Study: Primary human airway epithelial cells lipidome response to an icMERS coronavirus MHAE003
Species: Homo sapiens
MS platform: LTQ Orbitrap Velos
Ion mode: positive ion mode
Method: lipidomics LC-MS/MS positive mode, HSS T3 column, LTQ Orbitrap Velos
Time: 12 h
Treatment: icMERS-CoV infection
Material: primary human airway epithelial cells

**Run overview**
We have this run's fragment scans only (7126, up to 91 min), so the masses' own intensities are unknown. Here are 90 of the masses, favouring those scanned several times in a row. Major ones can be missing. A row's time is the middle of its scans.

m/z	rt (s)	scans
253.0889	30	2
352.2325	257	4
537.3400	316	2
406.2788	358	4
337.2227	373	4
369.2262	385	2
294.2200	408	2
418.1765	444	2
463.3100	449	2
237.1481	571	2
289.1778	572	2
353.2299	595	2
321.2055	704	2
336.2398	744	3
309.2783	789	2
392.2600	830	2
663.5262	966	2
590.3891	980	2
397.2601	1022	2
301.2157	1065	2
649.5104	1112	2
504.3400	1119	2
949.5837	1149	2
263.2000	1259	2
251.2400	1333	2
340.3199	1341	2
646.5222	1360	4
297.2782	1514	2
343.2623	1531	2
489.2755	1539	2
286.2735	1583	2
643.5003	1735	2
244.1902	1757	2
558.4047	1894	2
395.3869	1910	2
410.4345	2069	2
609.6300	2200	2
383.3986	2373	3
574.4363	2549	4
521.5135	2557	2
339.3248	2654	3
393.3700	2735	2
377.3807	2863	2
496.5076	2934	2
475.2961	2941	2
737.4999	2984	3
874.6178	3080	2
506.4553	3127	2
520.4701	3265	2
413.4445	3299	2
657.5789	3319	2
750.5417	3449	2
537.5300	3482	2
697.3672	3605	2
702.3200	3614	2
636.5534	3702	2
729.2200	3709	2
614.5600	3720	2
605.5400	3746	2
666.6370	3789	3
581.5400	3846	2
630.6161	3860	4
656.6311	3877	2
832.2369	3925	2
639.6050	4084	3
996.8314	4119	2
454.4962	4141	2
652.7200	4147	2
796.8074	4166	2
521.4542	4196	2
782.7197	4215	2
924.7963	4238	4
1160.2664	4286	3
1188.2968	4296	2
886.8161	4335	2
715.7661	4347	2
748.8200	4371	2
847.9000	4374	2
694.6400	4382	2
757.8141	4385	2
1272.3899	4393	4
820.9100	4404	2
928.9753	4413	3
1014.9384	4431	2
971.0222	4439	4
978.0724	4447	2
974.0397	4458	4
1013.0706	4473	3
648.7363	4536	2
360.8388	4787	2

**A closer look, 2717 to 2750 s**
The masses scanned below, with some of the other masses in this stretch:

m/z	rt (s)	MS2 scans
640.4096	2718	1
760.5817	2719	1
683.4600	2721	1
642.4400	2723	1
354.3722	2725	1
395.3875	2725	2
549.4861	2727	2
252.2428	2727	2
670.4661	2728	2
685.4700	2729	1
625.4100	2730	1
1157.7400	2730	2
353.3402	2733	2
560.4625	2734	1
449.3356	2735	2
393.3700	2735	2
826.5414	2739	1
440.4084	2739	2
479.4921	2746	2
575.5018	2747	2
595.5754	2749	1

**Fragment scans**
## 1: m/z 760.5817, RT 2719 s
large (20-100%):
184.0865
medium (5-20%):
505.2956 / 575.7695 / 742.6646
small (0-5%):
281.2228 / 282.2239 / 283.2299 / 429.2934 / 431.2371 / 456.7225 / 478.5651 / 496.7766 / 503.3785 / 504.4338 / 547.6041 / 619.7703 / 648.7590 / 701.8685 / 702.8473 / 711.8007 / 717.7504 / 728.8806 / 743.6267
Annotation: The ion is C42H83NO8P+. Confidence 0.94. Class: Glycerophospholipids.
Annotated peaks:
281.2228: C14H34O3P+

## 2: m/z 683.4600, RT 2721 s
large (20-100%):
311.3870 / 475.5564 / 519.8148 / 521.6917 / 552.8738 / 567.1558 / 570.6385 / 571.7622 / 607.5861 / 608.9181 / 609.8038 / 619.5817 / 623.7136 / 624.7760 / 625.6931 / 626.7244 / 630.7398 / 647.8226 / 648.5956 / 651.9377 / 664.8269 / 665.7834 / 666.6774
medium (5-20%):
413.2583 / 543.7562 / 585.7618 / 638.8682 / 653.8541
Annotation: The ion is C40H63N2O7+. This ion alone may not settle the call. Much of the strong signal is not assigned to this ion.

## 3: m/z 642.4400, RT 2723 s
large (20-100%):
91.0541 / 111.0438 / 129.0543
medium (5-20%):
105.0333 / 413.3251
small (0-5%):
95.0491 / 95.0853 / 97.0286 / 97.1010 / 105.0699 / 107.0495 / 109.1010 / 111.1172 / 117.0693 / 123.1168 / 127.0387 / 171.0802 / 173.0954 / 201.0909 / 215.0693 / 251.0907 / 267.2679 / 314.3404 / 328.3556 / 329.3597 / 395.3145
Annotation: Likely formula C38H56O7 ([M+NH4]+, ion C38H60NO7+). Confidence 0.97.
Annotated peaks:
91.0541: C7H7+
105.0333: C7H5O+
111.0438: C6H7O2+
129.0543: C6H9O3+
413.3251: C24H45O5+
Structure candidates for C38H56O7 [M+NH4]+, most likely first:
CCCCCCCCCCCCCCCCCC(=O)OCC(O)C1OC(c2ccccc2)OC2COC(c3ccccc3)OC21 0.07
CC(C)CCCCCCCCCCCCCCC(=O)OCC(O)C1OC(c2ccccc2)OC2COC(c3ccccc3)OC21 0.04
something else 0.89

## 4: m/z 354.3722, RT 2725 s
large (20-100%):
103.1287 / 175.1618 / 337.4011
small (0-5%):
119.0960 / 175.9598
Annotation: Tentative composition C23H48NO+. This scan alone may not settle the call. Much of the strong signal is not assigned to this ion.

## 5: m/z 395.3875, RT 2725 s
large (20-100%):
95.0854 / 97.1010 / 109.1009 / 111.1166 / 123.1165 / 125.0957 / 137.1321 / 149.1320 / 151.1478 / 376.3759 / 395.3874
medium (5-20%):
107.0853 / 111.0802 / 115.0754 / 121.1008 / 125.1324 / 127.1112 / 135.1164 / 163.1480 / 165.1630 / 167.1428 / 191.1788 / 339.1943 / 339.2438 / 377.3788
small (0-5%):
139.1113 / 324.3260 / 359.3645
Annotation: Likely formula C26H50O2 ([M+H]+, ion C26H51O2+). Confidence 0.76.
Annotated peaks:
95.0854: C7H11+
97.1010: C7H13+
107.0853: C8H11+
109.1009: C8H13+
111.0802: C7H11O+
111.1166: C8H15+
115.0754: C6H11O2+
121.1008: C9H13+
123.1165: C9H15+
125.0957: C8H13O+
125.1324: C9H17+
127.1112: C8H15O+
135.1164: C10H15+
137.1321: C10H17+
139.1113: C9H15O+
149.1320: C11H17+
151.1478: C11H19+
163.1480: C12H19+
165.1630: C12H21+
167.1428: C11H19O+
191.1788: C14H23+
359.3645: C26H47+ (2 H2O lost)
395.3874: C26H51O2+ precursor

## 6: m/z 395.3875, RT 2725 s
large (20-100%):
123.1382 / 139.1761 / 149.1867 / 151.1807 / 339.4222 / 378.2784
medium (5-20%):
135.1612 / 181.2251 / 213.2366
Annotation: The ion is C26H51O2+. This scan alone may not settle the call. Much of the strong signal is not assigned to this ion.

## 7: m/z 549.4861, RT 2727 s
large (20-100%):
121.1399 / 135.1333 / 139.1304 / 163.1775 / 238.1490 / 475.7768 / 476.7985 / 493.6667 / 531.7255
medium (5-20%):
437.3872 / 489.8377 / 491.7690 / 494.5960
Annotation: The ion is C35H65O4+. This scan alone may not settle the call.

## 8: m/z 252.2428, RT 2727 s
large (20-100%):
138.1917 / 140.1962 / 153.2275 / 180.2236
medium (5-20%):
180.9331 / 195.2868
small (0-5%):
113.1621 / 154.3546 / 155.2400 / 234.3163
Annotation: The ion is C15H30N3+. This scan alone may not settle the call. Much of the strong signal is not assigned to this ion.

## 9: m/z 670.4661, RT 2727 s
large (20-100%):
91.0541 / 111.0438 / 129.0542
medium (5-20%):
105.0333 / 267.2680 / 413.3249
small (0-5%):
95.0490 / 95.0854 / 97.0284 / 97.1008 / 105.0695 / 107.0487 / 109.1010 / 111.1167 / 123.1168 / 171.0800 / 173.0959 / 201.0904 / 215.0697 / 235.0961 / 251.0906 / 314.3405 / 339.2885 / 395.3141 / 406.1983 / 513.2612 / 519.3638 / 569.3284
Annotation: Low-mass fragments fit 91.0541 C7H7+. Possible markers: 91.0541 (benzyl or tropylium). Formula candidates: C40H64NO7+, score 0.26.

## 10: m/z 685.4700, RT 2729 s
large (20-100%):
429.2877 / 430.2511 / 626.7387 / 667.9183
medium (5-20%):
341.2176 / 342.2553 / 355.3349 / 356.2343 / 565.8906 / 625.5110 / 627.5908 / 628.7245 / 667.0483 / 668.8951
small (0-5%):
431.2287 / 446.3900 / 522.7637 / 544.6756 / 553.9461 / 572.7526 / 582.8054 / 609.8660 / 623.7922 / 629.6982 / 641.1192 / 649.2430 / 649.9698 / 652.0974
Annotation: Reads as siloxane background ion. This scan alone may not settle the call. Confidence 0.93.

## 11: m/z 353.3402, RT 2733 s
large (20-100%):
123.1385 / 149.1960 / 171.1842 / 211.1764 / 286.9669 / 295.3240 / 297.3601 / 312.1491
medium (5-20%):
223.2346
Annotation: The ion is C23H45O2+. This scan alone may not settle the call. Much of the strong signal is not assigned to this ion.

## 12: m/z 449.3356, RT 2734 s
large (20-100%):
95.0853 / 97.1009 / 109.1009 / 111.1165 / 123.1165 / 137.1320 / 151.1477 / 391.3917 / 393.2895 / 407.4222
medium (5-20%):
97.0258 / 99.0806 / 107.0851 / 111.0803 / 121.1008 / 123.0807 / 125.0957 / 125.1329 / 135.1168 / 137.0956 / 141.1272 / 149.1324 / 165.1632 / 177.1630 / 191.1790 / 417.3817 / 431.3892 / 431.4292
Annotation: Low-mass fragments fit 165.1632 C12H21+, 151.1477 C11H19+, 149.1324 C11H17+, 137.1320 C10H17+, 135.1168 C10H15+, 125.1329 C9H17+, 123.1165 C9H15+, 123.0807 C8H11O+, 121.1008 C9H13+, 111.1165 C8H15+, 109.1009 C8H13+, 107.0851 C8H11+, 97.1009 C7H13+, 95.0853 C7H11+. Formula candidates: C26H45N2O4+, score 0.44.

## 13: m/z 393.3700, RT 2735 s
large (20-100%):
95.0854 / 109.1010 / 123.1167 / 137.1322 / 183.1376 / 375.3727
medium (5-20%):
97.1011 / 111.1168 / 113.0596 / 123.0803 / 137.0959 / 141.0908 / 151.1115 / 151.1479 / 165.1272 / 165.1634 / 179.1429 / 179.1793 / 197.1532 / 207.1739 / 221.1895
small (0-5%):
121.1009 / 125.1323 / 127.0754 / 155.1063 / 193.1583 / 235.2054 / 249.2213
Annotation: Tentative composition C26H49O2+. This scan alone may not settle the call. Confidence 0.76.
Annotated peaks:
95.0854: C7H11+
97.1011: C7H13+
109.1010: C8H13+
111.1168: C8H15+
113.0596: C6H9O2+
121.1009: C9H13+
123.0803: C8H11O+
123.1167: C9H15+
125.1323: C9H17+
137.0959: C9H13O+
137.1322: C10H17+
141.0908: C8H13O2+
151.1115: C10H15O+
151.1479: C11H19+
155.1063: C9H15O2+
165.1272: C11H17O+
165.1634: C12H21+
179.1429: C12H19O+
179.1793: C13H23+
183.1376: C11H19O2+
193.1583: C13H21O+
197.1532: C12H21O2+
207.1739: C14H23O+
221.1895: C15H25O+
249.2213: C17H29O+

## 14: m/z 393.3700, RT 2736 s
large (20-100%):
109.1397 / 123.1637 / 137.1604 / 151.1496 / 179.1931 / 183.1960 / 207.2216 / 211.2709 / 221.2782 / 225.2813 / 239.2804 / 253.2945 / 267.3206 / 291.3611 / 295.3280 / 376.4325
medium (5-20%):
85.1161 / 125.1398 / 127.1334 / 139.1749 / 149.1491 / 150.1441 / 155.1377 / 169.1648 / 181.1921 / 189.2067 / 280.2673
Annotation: Tentative composition C26H49O2+. This scan alone may not settle the call. Much of the strong signal is not assigned to this ion.

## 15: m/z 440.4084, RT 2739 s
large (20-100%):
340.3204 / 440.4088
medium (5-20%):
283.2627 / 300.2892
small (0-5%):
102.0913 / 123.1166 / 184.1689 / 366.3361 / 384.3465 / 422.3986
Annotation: Likely formula C27H53NO3 ([M+H]+, ion C27H54NO3+). Confidence 0.94.
Annotated peaks:
123.1166: C9H15+
283.2627: C18H35O2+
300.2892: C18H38NO2+
340.3204: C21H42NO2+
384.3465: C23H46NO3+ (C4H8 lost)
440.4088: C27H54NO3+ precursor
Structure candidates for C27H53NO3 [M+H]+, most likely first:
CCCCCCCCCCCCCCCC(=O)OCCN1C(C)(C)CC(O)CC1(C)C (in silico) 0.20
something else 0.80

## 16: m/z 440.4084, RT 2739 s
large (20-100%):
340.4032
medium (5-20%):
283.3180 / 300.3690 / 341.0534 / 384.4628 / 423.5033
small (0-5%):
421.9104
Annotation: Tentative composition C27H54NO3+.

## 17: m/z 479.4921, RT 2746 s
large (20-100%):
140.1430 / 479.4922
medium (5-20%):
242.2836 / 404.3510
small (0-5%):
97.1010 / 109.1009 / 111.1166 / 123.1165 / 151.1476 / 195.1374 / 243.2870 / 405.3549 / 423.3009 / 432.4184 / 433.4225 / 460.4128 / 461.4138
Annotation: Low-mass fragments fit 140.1430 C9H18N+. Formula candidates: C31H63N2O+, score 0.37.

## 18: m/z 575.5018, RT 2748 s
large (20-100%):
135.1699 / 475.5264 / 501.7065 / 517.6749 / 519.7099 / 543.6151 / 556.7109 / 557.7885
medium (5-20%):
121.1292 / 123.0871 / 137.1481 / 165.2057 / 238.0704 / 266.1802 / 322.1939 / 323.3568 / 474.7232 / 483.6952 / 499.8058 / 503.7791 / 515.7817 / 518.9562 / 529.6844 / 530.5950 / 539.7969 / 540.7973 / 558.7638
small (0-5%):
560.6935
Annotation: Tentative composition C37H67O4+.

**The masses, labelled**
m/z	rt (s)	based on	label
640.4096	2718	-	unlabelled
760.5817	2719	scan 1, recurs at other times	C42H83NO8P+ (perhaps background, or a peak's tail)
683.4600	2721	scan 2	probably C40H63N2O7+ (the spectrum may be mixed)
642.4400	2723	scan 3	probably C38H56O7 [M+NH4]+
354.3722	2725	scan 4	tentatively C23H48NO+ (the spectrum may be mixed)
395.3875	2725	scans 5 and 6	probably C26H50O2 [M+H]+
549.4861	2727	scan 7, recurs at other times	probably C35H65O4+ (perhaps background, or a peak's tail)
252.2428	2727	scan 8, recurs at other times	probably C15H30N3+ (the spectrum may be mixed) (perhaps background, or a peak's tail)
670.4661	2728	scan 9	unlabelled
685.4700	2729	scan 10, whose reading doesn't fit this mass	unlabelled
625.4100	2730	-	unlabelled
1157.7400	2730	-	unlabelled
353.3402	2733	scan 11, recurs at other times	probably C23H45O2+ (the spectrum may be mixed) (perhaps background, or a peak's tail)
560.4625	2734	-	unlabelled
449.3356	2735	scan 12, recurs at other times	unlabelled (perhaps background, or a peak's tail)
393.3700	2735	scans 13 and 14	tentatively C26H49O2+
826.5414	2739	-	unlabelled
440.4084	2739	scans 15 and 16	probably C27H53NO3 [M+H]+
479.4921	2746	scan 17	unlabelled
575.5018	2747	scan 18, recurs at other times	tentatively C37H67O4+ (perhaps background, or a peak's tail)
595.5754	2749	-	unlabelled